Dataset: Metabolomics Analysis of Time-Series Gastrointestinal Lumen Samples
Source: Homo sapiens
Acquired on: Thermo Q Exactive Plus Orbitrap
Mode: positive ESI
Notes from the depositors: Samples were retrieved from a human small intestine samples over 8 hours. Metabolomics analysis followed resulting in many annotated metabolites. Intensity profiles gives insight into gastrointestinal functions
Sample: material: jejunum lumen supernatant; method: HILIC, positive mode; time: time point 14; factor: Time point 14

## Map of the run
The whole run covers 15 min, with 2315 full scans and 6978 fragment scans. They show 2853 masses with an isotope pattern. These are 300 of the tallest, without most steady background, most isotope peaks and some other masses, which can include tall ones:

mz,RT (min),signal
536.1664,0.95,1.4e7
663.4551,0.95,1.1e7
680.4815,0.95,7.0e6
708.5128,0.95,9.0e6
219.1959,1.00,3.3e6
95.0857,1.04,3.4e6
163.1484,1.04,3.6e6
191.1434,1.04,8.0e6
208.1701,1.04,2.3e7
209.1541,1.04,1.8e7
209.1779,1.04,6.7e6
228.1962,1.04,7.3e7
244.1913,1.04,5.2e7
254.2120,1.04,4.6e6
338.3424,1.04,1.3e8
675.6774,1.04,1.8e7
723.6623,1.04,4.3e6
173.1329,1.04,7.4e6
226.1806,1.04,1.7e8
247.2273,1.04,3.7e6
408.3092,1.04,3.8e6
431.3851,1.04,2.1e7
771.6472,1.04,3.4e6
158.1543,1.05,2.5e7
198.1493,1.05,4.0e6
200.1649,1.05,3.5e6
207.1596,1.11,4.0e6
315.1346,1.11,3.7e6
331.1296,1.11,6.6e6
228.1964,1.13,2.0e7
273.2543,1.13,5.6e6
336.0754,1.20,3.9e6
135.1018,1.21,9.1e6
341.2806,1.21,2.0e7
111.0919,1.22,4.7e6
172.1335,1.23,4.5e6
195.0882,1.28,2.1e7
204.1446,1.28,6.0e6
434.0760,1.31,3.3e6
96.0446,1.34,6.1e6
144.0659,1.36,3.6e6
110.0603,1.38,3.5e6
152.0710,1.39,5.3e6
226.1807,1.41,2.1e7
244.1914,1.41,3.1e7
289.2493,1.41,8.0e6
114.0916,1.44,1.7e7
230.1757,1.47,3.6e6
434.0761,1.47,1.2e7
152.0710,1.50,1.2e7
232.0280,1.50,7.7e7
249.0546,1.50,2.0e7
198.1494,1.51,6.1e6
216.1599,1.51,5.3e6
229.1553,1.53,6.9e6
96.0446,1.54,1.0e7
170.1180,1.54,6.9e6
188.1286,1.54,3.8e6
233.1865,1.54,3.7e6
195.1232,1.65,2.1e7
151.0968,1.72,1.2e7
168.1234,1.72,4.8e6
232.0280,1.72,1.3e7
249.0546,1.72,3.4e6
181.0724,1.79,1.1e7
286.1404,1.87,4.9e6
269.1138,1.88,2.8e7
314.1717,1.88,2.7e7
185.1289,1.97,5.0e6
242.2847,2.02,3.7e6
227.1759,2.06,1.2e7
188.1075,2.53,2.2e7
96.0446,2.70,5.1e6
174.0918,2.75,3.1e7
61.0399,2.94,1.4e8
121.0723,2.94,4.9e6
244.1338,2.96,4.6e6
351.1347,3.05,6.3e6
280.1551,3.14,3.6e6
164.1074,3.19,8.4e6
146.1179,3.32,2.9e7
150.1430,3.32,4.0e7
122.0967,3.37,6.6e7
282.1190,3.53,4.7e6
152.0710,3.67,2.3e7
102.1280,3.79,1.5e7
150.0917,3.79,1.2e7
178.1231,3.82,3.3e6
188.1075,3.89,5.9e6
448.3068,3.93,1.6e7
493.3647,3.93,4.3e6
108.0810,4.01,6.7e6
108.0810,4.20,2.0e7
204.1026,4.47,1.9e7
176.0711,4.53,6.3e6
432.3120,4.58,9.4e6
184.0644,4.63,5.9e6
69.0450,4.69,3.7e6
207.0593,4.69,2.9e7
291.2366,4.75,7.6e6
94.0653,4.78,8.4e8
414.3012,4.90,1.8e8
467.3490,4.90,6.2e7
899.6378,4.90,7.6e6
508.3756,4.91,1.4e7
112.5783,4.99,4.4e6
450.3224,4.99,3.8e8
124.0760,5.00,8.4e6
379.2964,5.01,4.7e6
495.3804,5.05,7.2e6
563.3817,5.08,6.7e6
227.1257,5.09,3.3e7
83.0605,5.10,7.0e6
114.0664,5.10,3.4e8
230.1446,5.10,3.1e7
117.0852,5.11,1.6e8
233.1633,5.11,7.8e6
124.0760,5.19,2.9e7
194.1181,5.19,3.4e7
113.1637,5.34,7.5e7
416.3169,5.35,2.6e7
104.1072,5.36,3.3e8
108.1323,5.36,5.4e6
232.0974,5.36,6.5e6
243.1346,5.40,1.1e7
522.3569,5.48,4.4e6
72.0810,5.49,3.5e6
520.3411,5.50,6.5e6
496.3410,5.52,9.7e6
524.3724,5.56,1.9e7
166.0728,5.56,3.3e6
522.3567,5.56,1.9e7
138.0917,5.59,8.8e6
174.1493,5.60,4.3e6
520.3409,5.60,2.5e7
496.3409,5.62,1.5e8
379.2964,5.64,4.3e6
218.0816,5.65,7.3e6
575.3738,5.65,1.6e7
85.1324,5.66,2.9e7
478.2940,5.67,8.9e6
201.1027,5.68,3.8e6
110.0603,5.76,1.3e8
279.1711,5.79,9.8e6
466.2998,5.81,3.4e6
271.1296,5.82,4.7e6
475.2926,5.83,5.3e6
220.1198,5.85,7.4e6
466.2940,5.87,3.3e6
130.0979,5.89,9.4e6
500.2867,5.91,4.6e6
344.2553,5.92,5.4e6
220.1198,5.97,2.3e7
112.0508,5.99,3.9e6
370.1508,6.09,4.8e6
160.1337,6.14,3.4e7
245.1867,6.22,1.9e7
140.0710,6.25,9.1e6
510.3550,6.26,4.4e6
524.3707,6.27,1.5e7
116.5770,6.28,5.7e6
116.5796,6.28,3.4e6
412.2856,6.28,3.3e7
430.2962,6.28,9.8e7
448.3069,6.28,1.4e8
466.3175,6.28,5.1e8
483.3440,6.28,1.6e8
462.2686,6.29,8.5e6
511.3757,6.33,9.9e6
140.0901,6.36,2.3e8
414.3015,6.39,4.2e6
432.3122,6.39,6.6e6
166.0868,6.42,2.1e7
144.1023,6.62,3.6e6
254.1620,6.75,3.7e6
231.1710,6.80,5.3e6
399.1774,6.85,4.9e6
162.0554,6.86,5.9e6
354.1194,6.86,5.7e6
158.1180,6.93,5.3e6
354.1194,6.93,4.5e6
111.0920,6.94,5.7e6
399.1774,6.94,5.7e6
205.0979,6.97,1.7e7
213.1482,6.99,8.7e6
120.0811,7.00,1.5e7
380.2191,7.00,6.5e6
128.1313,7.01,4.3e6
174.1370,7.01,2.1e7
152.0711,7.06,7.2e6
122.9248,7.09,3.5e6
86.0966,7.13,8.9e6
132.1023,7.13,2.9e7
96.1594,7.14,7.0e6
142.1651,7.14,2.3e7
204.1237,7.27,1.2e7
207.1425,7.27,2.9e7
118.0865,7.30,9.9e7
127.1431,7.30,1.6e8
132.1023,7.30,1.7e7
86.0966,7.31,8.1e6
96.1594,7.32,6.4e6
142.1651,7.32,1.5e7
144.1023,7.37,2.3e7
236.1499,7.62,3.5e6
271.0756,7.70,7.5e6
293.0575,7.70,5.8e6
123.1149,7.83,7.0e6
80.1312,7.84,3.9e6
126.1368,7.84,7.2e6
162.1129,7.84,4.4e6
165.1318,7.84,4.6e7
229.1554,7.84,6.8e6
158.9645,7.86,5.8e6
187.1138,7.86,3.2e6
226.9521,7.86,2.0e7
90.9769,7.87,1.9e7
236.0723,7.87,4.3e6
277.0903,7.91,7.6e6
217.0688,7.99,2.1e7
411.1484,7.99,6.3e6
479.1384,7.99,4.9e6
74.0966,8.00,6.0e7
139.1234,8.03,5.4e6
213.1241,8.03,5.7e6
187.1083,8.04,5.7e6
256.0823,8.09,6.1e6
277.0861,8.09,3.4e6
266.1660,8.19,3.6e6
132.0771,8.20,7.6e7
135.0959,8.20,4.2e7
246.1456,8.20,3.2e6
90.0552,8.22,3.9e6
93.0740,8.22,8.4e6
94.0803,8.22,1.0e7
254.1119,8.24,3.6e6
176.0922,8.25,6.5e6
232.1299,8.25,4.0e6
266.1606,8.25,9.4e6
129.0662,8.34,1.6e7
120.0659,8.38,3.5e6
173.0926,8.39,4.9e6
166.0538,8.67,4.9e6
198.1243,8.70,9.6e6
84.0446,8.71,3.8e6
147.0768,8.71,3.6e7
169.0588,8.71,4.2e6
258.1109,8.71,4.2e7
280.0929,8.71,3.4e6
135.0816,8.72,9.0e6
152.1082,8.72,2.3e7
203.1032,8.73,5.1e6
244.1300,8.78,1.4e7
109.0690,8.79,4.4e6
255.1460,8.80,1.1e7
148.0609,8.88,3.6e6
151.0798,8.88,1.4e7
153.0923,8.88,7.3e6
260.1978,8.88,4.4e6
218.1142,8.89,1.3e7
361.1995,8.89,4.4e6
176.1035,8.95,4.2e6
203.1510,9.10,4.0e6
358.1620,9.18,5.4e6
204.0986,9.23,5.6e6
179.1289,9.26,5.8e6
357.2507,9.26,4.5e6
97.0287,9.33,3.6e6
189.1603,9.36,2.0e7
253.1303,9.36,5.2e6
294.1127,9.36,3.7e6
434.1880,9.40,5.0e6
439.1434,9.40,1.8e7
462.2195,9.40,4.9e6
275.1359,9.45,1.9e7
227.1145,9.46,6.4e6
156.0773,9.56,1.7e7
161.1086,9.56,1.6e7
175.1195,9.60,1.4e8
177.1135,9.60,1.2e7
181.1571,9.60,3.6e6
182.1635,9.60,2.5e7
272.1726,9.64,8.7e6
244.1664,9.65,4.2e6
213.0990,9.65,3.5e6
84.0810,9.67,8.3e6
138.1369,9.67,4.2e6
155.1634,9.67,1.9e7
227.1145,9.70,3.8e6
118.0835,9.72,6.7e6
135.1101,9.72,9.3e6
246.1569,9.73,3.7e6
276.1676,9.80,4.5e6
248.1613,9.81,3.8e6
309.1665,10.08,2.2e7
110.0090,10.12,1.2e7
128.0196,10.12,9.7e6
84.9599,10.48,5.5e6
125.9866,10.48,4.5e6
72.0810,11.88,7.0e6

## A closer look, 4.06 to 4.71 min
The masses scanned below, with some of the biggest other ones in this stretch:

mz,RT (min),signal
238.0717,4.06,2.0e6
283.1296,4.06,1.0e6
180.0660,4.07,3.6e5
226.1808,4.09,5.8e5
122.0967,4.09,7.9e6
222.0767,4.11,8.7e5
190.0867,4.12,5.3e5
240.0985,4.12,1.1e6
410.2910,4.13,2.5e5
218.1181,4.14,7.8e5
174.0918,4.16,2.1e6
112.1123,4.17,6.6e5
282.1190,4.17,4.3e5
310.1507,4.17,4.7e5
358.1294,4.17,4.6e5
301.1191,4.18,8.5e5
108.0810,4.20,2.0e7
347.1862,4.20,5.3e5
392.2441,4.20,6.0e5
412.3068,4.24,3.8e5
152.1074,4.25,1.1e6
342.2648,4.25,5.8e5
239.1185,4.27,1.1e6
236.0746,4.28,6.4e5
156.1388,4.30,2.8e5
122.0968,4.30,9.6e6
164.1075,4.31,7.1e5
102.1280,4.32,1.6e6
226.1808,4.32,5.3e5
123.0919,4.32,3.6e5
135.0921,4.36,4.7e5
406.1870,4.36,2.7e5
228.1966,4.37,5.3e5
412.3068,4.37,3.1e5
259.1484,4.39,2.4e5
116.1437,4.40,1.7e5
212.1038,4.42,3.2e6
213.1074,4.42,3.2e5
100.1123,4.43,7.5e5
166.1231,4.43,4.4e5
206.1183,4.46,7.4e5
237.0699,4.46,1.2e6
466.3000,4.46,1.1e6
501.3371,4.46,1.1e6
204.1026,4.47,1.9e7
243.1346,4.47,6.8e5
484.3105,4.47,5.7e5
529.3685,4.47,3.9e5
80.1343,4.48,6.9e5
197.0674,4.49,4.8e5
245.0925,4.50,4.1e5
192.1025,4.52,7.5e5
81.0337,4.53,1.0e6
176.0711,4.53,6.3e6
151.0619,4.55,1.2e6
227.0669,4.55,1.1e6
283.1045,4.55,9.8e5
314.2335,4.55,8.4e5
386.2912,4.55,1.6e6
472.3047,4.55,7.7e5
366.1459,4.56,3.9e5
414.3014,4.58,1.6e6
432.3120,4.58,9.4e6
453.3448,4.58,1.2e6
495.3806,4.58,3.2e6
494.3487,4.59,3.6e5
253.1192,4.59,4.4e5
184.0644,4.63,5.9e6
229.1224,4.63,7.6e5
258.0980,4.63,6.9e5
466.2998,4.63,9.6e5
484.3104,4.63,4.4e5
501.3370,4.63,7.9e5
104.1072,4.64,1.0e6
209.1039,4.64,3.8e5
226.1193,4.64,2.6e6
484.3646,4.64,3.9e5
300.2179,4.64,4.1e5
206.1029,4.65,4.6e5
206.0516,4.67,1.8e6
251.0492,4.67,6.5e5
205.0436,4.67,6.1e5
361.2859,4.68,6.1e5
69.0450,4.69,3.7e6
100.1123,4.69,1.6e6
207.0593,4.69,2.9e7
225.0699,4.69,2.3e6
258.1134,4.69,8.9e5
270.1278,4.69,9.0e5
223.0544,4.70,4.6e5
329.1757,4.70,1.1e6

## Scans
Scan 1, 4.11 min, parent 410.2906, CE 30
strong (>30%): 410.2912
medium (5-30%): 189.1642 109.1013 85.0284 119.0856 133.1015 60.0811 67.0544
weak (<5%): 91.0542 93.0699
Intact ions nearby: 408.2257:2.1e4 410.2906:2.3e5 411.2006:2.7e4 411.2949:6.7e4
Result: Fragments are those of a acylcarnitine. Mass fits CAR 16:3;O, C23H39NO5, as [M+H]+.
Peaks: 60.0811 C3H10N+; 67.0544 C5H7+; 85.0284 C4H5O2+; 91.0542 C7H7+; 93.0699 C7H9+; 109.1013 C8H13+; 119.0856 C9H11+; 133.1015 C10H13+; 189.1642 C14H21+; 410.2912 precursor

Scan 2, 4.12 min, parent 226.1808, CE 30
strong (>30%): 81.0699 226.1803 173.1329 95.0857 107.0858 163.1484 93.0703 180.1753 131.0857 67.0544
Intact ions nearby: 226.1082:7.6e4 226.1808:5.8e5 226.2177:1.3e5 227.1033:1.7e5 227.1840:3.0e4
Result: Ion formula C13H24NO2+; adduct and structure open. Confidence 0.99.
Peaks: 67.0544 C5H7+; 81.0699 C6H9+; 93.0703 C7H9+; 95.0857 C7H11+; 107.0858 C8H11+; 131.0857 C10H11+; 163.1484 C12H19+ (CH5NO2 lost); 173.1329 C13H17+ (2 H2O + NH3 lost); 180.1753 C12H22N+ (CH2O2 lost); 226.1803 precursor

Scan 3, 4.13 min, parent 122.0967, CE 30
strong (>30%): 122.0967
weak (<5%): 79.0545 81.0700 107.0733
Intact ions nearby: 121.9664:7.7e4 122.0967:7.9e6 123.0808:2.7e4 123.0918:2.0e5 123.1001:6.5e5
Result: Ion formula C8H12N+; adduct and structure open. Confidence 1.00.
Peaks: 79.0545 C6H7+ (C2H5N lost); 81.0700 C6H9+ (C2H3N lost); 107.0733 C7H9N+•; 122.0967 precursor

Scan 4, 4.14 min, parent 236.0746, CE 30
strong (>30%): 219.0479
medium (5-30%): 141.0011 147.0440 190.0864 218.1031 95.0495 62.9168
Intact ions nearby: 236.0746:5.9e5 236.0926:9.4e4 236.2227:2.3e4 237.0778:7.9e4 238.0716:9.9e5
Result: Best structure, with high confidence: Diphenylsulfone, O=S(=O)(c1ccccc1)c1ccccc1 (C12H10O2S, [M+NH4]+). Confidence 0.94. Class: Benzene and substituted derivatives.
Peaks: 95.0495 C6H7O+; 141.0011 C6H5O2S+ (C6H9N lost); 147.0440 C9H7O2+ (C3H7NS lost); 190.0864 C11H12NO2+ (CH2S lost); 219.0479 C12H11O2S+ (NH3 lost)
Candidates for C12H10O2S [M+NH4]+, with the chance of each: Diphenylsulfone, O=S(=O)(c1ccccc1)c1ccccc1, p=0.94; other, p=0.06

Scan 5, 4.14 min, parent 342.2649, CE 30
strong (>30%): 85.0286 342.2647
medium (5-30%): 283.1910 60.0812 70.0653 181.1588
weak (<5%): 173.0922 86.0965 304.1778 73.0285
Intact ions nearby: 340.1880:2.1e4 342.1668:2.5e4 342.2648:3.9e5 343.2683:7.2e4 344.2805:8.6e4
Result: Fragments are those of a acylcarnitine. Mass fits CAR 12:1, C19H35NO4, as [M+H]+. The chain is known only by its carbons and double bonds.
Peaks: 60.0812 C3H10N+; 70.0653 C4H8N+; 85.0286 C4H5O2+; 181.1588 C12H21O+; 283.1910 C16H27O4+ (C3H9N lost); 342.2647 precursor

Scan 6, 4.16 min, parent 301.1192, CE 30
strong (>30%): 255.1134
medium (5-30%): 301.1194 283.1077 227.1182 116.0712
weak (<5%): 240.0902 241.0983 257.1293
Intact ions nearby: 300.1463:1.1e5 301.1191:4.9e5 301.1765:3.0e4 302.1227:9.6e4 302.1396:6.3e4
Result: Ion C16H17N2O4+, likely [M+H]+ of C16H16N2O4; structure open. Confidence 0.85.
Peaks: 116.0712 C5H10NO2+; 227.1182 C14H15N2O+ (C2H2O3 lost); 255.1134 C15H15N2O2+ (CH2O2 lost); 283.1077 C16H15N2O3+ (H2O lost); 301.1194 precursor
Candidates for C16H16N2O4 [M+H]+, with the chance of each: C=CC1=C(C)C(=CC2=C(C)C(=CCC(=O)O)C(=O)N2)NC1=O (in silico), p=0.05; C=CC1=C(C)C(=O)NC1=CC1=C(C)C(=CCC(=O)O)C(=O)N1 (in silico), p=0.05; other, p=0.90

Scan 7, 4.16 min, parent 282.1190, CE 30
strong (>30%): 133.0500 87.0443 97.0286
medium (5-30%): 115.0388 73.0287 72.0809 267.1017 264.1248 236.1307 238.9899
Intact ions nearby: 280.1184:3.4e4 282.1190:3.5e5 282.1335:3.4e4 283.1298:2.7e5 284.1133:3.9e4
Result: Ion formula C10H20NO8+; adduct and structure open. Confidence 1.00.
Peaks: 73.0287 C3H5O2+; 87.0443 C4H7O2+; 97.0286 C5H5O2+; 115.0388 C5H7O3+; 133.0500 C5H9O4+

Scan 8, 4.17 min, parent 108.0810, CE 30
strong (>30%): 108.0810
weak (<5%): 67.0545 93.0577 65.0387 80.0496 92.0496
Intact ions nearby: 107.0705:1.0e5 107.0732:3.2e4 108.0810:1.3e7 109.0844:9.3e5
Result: Ion formula C7H10N+; adduct and structure open. Confidence 1.00. Class: Pyridines and derivatives.
Peaks: 65.0387 C5H5+ (C2H5N lost); 67.0545 C5H7+ (C2H3N lost); 80.0496 C5H6N+ (C2H4 lost); 92.0496 C6H6N+ (CH4 lost); 93.0577 C6H7N+•; 108.0810 precursor

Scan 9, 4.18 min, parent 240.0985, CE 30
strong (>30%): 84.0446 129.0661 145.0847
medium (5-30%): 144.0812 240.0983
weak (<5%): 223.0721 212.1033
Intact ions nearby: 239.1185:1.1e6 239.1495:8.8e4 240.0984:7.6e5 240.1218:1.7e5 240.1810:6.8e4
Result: Ion formula C10H14N3O4+; adduct and structure open. Confidence 0.99.
Peaks: 84.0446 C4H6NO+; 129.0661 C5H9N2O2+; 212.1033 C9H14N3O3+ (CO lost); 223.0721 C10H11N2O4+ (NH3 lost); 240.0983 precursor

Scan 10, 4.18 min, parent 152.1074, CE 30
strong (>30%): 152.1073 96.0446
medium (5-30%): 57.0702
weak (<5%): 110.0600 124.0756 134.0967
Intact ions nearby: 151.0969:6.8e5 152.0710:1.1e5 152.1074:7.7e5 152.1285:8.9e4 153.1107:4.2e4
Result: Ion formula C9H14NO+; adduct and structure open. Confidence 0.99.
Peaks: 57.0702 C4H9+ (C5H5NO lost); 96.0446 C5H6NO+ (C4H8 lost); 110.0600 C6H8NO+ (C3H6 lost); 152.1073 precursor

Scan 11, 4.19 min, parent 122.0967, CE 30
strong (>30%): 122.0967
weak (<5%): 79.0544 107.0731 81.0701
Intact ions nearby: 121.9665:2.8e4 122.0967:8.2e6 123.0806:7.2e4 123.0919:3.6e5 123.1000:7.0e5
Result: Ion formula C8H12N+; adduct and structure open. Confidence 1.00.
Peaks: 79.0544 C6H7+ (C2H5N lost); 81.0701 C6H9+ (C2H3N lost); 107.0731 C7H9N+•; 122.0967 precursor

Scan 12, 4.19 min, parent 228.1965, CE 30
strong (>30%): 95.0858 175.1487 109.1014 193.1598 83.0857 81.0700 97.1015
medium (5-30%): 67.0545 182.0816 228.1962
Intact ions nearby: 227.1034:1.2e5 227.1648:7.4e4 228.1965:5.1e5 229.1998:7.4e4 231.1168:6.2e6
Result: Ion formula C13H26NO2+; adduct and structure open. Confidence 1.00.
Peaks: 67.0545 C5H7+; 81.0700 C6H9+; 83.0857 C6H11+; 95.0858 C7H11+; 97.1015 C7H13+; 109.1014 C8H13+; 175.1487 C13H19+ (2 H2O + NH3 lost); 193.1598 C13H21O+ (H2O + NH3 lost); 228.1962 precursor

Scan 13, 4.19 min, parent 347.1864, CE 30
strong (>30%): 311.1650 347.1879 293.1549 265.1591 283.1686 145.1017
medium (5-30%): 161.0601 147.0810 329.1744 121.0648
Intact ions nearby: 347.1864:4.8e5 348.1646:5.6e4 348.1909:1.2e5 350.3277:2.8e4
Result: Ion formula C20H27O5+; adduct and structure open. Confidence 0.99.
Peaks: 121.0648 C8H9O+; 145.1017 C11H13+; 147.0810 C10H11O+; 161.0601 C10H9O2+; 265.1591 C19H21O+; 293.1549 C20H21O2+ (3 H2O lost); 311.1650 C20H23O3+ (2 H2O lost); 347.1879 precursor

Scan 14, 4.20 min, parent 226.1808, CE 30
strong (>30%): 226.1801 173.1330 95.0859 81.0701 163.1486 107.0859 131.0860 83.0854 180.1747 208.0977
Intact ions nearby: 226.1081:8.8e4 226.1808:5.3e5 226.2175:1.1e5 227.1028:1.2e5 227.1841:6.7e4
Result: Ion formula C13H24NO2+; adduct and structure open. Confidence 0.99.
Peaks: 81.0701 C6H9+; 83.0854 C6H11+; 95.0859 C7H11+; 107.0859 C8H11+; 131.0860 C10H11+; 163.1486 C12H19+ (CH5NO2 lost); 173.1330 C13H17+ (2 H2O + NH3 lost); 180.1747 C12H22N+ (CH2O2 lost); 226.1801 precursor

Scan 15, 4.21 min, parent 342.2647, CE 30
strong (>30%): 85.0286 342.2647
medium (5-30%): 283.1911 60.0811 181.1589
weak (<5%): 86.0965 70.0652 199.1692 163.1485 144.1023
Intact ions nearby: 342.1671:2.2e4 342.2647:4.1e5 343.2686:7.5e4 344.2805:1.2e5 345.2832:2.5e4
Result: Lipid: CAR 12:1 (C19H35NO4, [M+H]+).
Peaks: 60.0811 C3H10N+; 85.0286 C4H5O2+; 181.1589 C12H21O+; 283.1911 C16H27O4+ (C3H9N lost); 342.2647 precursor

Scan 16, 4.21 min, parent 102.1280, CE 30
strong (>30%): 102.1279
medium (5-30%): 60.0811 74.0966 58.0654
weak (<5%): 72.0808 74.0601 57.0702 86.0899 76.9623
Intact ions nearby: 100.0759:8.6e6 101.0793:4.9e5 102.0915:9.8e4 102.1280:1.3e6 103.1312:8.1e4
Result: Ion formula C6H16N+; adduct and structure open. Confidence 1.00. Class: Organonitrogen compounds.
Peaks: 58.0654 C3H8N+ (C3H8 lost); 60.0811 C3H10N+ (C3H6 lost); 72.0808 C4H10N+ (C2H6 lost); 74.0966 C4H12N+ (C2H4 lost); 102.1279 precursor

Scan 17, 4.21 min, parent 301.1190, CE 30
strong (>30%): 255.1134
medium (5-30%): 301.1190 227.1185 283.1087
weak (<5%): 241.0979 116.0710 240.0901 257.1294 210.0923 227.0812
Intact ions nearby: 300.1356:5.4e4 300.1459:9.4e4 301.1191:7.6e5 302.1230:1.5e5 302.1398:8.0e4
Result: Ion C16H17N2O4+, likely [M+H]+ of C16H16N2O4; structure open. Confidence 0.86.
Peaks: 227.1185 C14H15N2O+ (C2H2O3 lost); 241.0979 C14H13N2O2+ (C2H4O2 lost); 255.1134 C15H15N2O2+ (CH2O2 lost); 283.1087 C16H15N2O3+ (H2O lost); 301.1190 precursor
Candidates for C16H16N2O4 [M+H]+, with the chance of each: C=CC1=C(C)C(=CC2=C(C)C(=CCC(=O)O)C(=O)N2)NC1=O (in silico), p=0.05; C=CC1=C(C)C(=O)NC1=CC1=C(C)C(=CCC(=O)O)C(=O)N1 (in silico), p=0.05; other, p=0.90

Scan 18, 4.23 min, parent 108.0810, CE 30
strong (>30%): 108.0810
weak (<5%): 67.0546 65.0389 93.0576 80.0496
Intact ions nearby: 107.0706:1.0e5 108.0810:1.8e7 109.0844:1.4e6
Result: Ion formula C7H10N+; adduct and structure open. Confidence 1.00. Class: Pyridines and derivatives.
Peaks: 65.0389 C5H5+ (C2H5N lost); 67.0546 C5H7+ (C2H3N lost); 80.0496 C5H6N+ (C2H4 lost); 93.0576 C6H7N+•; 108.0810 precursor

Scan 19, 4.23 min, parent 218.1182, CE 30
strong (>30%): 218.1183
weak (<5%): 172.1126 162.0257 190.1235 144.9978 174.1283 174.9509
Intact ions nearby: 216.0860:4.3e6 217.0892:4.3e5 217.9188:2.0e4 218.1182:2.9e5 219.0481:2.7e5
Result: Ion formula C13H16NO2+; adduct and structure open. Confidence 0.99.
Peaks: 172.1126 C12H14N+ (CH2O2 lost); 174.1283 C12H16N+ (CO2 lost); 190.1235 C12H16NO+ (CO lost); 218.1183 precursor

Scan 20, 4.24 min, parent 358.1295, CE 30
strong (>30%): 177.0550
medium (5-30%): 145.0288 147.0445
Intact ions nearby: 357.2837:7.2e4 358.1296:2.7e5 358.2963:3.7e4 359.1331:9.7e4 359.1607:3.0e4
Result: Tentative composition C19H20NO6+. Confidence 0.83.
Peaks: 145.0288 C9H5O2+; 147.0445 C9H7O2+; 177.0550 C10H9O3+

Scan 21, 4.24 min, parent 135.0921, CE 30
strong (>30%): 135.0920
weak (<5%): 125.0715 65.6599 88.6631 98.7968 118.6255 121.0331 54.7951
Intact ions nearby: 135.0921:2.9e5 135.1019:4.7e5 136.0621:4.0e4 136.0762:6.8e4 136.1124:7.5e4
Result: Ion formula C8H11N2+; adduct and structure open. A better scan would help confirm this. The spectrum may be mixed.

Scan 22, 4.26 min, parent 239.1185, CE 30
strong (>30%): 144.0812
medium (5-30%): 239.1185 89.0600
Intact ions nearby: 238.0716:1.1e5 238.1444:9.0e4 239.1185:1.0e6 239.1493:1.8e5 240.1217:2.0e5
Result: Tentative composition C15H15N2O+. Confidence 0.62.
Peaks: 144.0812 C10H10N+ (C5H5NO lost); 239.1185 precursor
Candidates for C15H14N2O [M+H]+, with the chance of each: O=c1ccccn1CCc1c[nH]c2ccccc12 (in silico), p=0.11; 1-[2-(1H-indol-3-yl)ethyl]pyrrole-2-carbaldehyde, O=Cc1cccn1CCc1c[nH]c2ccccc12, p=0.05; other, p=0.84

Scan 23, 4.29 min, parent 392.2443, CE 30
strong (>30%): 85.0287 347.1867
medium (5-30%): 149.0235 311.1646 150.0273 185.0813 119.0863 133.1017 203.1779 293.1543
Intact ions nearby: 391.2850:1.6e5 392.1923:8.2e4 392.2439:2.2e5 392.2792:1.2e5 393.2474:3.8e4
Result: Tentative composition C22H34NO5+. Confidence 0.72.
Peaks: 85.0287 C4H5O2+; 119.0863 C9H11+; 133.1017 C10H13+; 149.0235 C8H5O3+; 185.0813 C9H13O4+; 293.1543 C20H21O2+; 311.1646 C20H23O3+; 347.1867 C20H27O5+ (C2H7N lost)

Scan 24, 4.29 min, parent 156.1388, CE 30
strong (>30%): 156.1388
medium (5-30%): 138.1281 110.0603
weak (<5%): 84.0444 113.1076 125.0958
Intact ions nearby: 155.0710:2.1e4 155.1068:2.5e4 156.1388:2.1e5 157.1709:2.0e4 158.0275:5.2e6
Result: Ion formula C9H18NO+; adduct and structure open. Confidence 0.98.
Peaks: 84.0444 C4H6NO+ (C5H12 lost); 125.0958 C8H13O+ (CH5N lost); 138.1281 C9H16N+ (H2O lost); 156.1388 precursor

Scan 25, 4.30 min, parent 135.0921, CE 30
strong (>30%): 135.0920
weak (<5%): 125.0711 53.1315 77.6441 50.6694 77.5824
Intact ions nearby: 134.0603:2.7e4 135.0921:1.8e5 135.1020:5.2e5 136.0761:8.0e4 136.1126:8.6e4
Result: Ion formula C8H11N2+; adduct and structure open. A better scan would help confirm this. The spectrum may be mixed.

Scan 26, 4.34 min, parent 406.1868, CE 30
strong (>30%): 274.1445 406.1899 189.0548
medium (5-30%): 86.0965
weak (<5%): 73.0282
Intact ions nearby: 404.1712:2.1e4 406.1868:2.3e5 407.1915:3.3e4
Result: Ion C21H28NO7+, likely [M+H]+ of C21H27NO7; structure open. Confidence 0.98.
Peaks: 86.0965 C5H12N+; 189.0548 C11H9O3+; 274.1445 C16H20NO3+; 406.1899 precursor
Candidates for C21H27NO7 [M+H]+, with the chance of each: O=C(C=CC=Cc1ccc(OC2OCC(O)C(O)C2O)c(O)c1)N1CCCCC1 (in silico), p=0.09; O=C(C=CC=Cc1ccc(O)c(OC2OCC(O)C(O)C2O)c1)N1CCCCC1 (in silico), p=0.08; other, p=0.83

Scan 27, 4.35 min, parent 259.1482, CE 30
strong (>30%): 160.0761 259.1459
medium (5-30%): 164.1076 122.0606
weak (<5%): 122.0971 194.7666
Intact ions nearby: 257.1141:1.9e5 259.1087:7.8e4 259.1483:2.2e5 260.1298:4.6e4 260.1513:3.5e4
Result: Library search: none. Ranked ion formulas (unconfirmed): C12H23N2O2S+ 0.18.

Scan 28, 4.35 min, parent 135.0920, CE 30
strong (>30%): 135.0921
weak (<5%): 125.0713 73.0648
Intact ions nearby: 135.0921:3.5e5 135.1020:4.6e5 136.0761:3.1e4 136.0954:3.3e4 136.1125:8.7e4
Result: Ion formula C8H11N2+; adduct and structure open. A better scan would help confirm this. The spectrum may be mixed.

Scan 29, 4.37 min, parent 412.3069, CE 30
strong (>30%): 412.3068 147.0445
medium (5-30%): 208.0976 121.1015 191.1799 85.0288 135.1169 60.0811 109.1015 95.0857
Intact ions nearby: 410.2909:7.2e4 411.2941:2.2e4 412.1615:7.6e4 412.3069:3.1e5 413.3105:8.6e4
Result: Tentatively the lipid CAR 16:2;O (C23H41NO5, [M+H]+). Confidence 0.74.
Peaks: 60.0811 C3H10N+; 85.0288 C4H5O2+; 95.0857 C7H11+; 109.1015 C8H13+; 121.1015 C9H13+; 135.1169 C10H15+; 147.0445 C9H7O2+; 191.1799 C14H23+; 208.0976 C11H14NO3+; 412.3068 precursor

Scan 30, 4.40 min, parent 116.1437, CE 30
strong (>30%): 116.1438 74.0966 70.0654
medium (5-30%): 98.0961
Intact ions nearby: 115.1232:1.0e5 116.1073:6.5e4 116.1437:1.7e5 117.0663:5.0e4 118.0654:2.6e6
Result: Ion C7H18N+, likely [M+H]+ of C7H17N; structure open. Confidence 0.88. Class: Organonitrogen compounds.
Peaks: 74.0966 C4H12N+ (C3H6 lost); 116.1438 precursor
Candidates for C7H17N [M+H]+, with the chance of each: CCCN(CC)CC, p=0.26; 3,4-dimethylpentan-2-amine, CC(C)C(C)C(C)N, p=0.07; N-methyl-N-propan-2-ylpropan-2-amine, CC(C)N(C)C(C)C, p=0.05; N-methyl-N-propan-2-ylpropan-1-amine, CCCN(C)C(C)C, p=0.04; other, p=0.58

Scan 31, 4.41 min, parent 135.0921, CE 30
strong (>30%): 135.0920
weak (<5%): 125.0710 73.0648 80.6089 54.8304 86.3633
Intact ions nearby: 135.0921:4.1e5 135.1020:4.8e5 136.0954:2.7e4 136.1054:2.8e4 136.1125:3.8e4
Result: Ion formula C8H11N2+; adduct and structure open. A better scan would help confirm this. The spectrum may be mixed.

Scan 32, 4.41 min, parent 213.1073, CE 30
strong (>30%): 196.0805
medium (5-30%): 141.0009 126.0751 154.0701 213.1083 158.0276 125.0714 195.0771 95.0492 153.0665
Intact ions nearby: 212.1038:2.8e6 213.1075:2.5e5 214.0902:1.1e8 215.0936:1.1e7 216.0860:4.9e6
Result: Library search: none. No confident formula. Neutral losses: NH3 to 196.0805. Fragments with one fitting formula: 125.0714 C6H9N2O+, 95.0492 C6H7O+.

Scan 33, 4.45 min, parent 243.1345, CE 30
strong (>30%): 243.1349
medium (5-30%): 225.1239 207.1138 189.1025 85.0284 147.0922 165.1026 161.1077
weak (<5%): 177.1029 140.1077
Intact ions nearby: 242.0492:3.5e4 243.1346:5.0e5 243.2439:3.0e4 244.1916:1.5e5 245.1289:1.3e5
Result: Ion C11H19N2O4+, likely [M+H]+ of C11H18N2O4; structure open. Confidence 0.98.
Peaks: 85.0284 C4H5O2+; 140.1077 C8H14NO+; 147.0922 C9H11N2+; 161.1077 C10H13N2+; 165.1026 C9H13N2O+ (C2H6O3 lost); 177.1029 C10H13N2O+; 189.1025 C11H13N2O+ (3 H2O lost); 207.1138 C11H15N2O2+ (2 H2O lost); 225.1239 C11H17N2O3+ (H2O lost); 243.1349 precursor

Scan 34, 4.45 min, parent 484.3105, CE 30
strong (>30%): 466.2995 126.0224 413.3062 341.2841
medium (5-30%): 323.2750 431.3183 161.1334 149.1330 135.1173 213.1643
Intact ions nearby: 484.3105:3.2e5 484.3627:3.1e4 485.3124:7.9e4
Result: Taurolithocholic acid, CC(CCC(=O)NCCS(=O)(=O)O)C1CCC2C3CCC4CC(O)CCC4(C)C3CCC12C or a close isomer (C26H45NO5S, [M+H]+). Confidence 1.00. Class: Steroids and steroid derivatives.
Peaks: 126.0224 C2H8NO3S+; 135.1173 C10H15+; 149.1330 C11H17+; 161.1334 C12H17+; 213.1643 C16H21+; 323.2750 C24H35+; 341.2841 C24H37O+; 466.2995 C26H44NO4S+ (H2O lost)
Candidates for C26H45NO5S [M+H]+, with the chance of each: Taurolithocholic acid, CC(CCC(=O)NCCS(=O)(=O)O)C1CCC2C3CCC4CC(O)CCC4(C)C3CCC12C, p=0.28; CC(CCC(=O)NCCS(=O)(=O)O)C1CCC2C3CCC4CC(O)CCC4(C)C3CC(C)C12, p=0.04; other, p=0.68

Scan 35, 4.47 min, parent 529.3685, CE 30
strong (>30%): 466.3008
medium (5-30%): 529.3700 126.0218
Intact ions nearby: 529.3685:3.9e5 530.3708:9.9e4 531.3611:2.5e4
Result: Ion C28H53N2O5S+, likely [M+NH4]+ of C28H49NO5S; structure open. Confidence 0.85. Class: Steroids and steroid derivatives.
Peaks: 126.0218 C2H8NO3S+; 466.3008 C26H44NO4S+; 529.3700 precursor
Candidates for C28H49NO5S [M+NH4]+, with the chance of each: CCOC1CCC2(C)C(CCC3C2CCC2(C)C(C(C)CCC(=O)NCCS(=O)(=O)O)CCC32)C1 (in silico), p=0.22; other, p=0.78

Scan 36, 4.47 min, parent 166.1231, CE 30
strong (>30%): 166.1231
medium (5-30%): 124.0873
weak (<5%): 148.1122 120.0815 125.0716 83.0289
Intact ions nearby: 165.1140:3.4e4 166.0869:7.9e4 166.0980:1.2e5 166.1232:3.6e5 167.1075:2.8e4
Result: Ion formula C10H16NO+; adduct and structure open.

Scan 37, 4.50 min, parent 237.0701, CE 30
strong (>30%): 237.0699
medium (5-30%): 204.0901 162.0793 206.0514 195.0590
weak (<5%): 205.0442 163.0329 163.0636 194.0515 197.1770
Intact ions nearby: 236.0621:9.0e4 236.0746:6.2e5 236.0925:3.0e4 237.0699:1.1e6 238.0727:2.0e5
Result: Ion C11H13N2O2S+, likely [M+H]+ of C11H12N2O2S; structure open. Confidence 0.81.
Peaks: 162.0793 C9H10N2O+•; 163.0329 C8H7N2S+ (C3H6O2 lost); 195.0590 C9H11N2OS+ (C2H2O lost); 204.0901 C11H12N2O2+•; 205.0442 C10H9N2OS+ (CH4O lost); 206.0514 C10H10N2OS+•; 237.0699 precursor

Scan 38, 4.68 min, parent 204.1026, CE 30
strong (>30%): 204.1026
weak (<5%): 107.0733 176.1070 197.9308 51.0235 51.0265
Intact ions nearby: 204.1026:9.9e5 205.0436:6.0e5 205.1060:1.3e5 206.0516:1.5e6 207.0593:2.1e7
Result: Ion formula C12H14NO2+; adduct and structure open. Confidence 0.98.
Peaks: 51.0235 C4H3+; 107.0733 C7H9N+•; 176.1070 C11H14NO+ (CO lost); 204.1026 precursor

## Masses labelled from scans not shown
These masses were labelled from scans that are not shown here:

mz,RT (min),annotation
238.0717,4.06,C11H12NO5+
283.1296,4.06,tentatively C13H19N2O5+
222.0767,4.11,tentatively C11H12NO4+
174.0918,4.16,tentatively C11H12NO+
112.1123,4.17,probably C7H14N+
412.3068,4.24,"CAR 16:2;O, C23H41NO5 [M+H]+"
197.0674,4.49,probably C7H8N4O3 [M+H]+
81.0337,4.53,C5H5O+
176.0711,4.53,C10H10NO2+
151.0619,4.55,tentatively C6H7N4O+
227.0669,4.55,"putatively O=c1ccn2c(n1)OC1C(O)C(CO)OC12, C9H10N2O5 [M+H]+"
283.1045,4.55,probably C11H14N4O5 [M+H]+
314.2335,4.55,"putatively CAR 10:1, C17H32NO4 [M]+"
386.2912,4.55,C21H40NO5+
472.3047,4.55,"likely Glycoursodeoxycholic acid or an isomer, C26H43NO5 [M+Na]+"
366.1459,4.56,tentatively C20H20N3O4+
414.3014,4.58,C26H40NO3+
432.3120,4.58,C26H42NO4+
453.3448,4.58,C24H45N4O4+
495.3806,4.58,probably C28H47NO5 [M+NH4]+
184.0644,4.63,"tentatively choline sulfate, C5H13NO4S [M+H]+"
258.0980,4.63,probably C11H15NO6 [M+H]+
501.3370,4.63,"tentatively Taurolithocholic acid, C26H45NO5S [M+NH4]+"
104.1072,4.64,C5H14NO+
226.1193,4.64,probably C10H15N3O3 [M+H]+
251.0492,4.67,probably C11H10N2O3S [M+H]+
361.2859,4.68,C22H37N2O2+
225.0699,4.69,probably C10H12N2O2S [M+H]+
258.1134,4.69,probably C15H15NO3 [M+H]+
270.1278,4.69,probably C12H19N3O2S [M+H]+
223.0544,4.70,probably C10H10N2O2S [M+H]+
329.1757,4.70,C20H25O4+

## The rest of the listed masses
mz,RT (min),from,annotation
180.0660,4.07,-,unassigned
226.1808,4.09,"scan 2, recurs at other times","C13H24NO2+ (perhaps background, or a peak's tail)"
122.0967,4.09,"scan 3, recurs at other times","C8H12N+ (perhaps background, or a peak's tail)"
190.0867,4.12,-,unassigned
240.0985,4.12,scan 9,C10H14N3O4+
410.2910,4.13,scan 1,"CAR 16:3;O, C23H39NO5 [M+H]+"
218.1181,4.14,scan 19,C13H16NO2+
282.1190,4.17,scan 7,C10H20NO8+
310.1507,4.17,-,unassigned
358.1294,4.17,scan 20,tentatively C19H20NO6+
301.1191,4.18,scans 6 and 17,probably C16H16N2O4 [M+H]+
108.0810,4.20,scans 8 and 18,C7H10N+
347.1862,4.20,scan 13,C20H27O5+
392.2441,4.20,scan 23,tentatively C22H34NO5+
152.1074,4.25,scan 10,C9H14NO+
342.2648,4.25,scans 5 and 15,"CAR 12:1, C19H35NO4 [M+H]+"
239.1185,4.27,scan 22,tentatively C15H15N2O+
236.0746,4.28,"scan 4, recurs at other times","Diphenylsulfone, C12H10O2S [M+NH4]+, usually a lab contaminant (perhaps background, or a peak's tail)"
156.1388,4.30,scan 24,C9H18NO+
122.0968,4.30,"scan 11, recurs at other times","C8H12N+ (perhaps background, or a peak's tail)"
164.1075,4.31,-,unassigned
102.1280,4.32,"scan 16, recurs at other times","C6H16N+ (perhaps background, or a peak's tail)"
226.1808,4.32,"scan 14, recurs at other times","C13H24NO2+ (perhaps background, or a peak's tail)"
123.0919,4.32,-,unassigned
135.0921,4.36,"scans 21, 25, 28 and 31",probably C8H11N2+ (the spectrum may be mixed)
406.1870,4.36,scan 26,probably C21H27NO7 [M+H]+
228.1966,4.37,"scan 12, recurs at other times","C13H26NO2+ (perhaps background, or a peak's tail)"
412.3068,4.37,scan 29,"tentatively CAR 16:2;O, C23H41NO5 [M+H]+"
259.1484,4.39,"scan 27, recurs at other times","unassigned (perhaps background, or a peak's tail)"
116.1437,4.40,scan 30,probably C7H17N [M+H]+
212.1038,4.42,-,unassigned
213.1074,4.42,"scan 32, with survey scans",probably an isotope peak of 212.1038
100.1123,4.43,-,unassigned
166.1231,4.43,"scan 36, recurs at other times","probably C10H16NO+ (perhaps background, or a peak's tail)"
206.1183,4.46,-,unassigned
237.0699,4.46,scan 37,probably C11H12N2O2S [M+H]+
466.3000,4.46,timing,probably [M+H-H2O]+ of the molecule that gives 484.3105 (Taurolithocholic acid or an isomer)
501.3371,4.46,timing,probably [M+NH4]+ of the molecule that gives 484.3105 (Taurolithocholic acid or an isomer)
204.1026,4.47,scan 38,C12H14NO2+
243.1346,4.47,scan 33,probably C11H18N2O4 [M+H]+
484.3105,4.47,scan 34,"Taurolithocholic acid or an isomer, C26H45NO5S [M+H]+"
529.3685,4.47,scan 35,probably C28H49NO5S [M+NH4]+
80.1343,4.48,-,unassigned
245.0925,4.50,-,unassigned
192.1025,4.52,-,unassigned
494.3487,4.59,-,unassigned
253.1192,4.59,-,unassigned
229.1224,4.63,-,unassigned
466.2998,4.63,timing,probably [M+H-H2O]+ of the molecule that gives 501.3370 (tentatively Taurolithocholic acid)
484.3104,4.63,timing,probably [M+H]+ of the molecule that gives 501.3370 (tentatively Taurolithocholic acid)
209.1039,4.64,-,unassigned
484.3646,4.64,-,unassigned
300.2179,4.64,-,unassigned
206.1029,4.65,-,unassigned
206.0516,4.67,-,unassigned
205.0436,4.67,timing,probably [M+H-H2O]+ of the molecule that gives 223.0544 (C10H10N2O2S)
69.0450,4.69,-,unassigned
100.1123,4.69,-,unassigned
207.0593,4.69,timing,probably [M+H-H2O]+ of the molecule that gives 225.0699 (C10H12N2O2S)

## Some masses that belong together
- At 4.47 min, 3 masses probably come from one molecule, Taurolithocholic acid or an isomer (C26H45NO5S): 484.3105 [M+H]+, 501.3371 [M+NH4]+ and 466.3000 [M+H-H2O]+.
- At 4.63 min, 3 masses probably come from one molecule, tentatively Taurolithocholic acid (C26H45NO5S): 501.3370 [M+NH4]+, 484.3104 [M+H]+ and 466.2998 [M+H-H2O]+.
- At 4.69 min, 2 masses probably come from one molecule, C10H12N2O2S: 225.0699 [M+H]+ and 207.0593 [M+H-H2O]+.
- At 4.70 min, 2 masses probably come from one molecule, C10H10N2O2S: 223.0544 [M+H]+ and 205.0436 [M+H-H2O]+.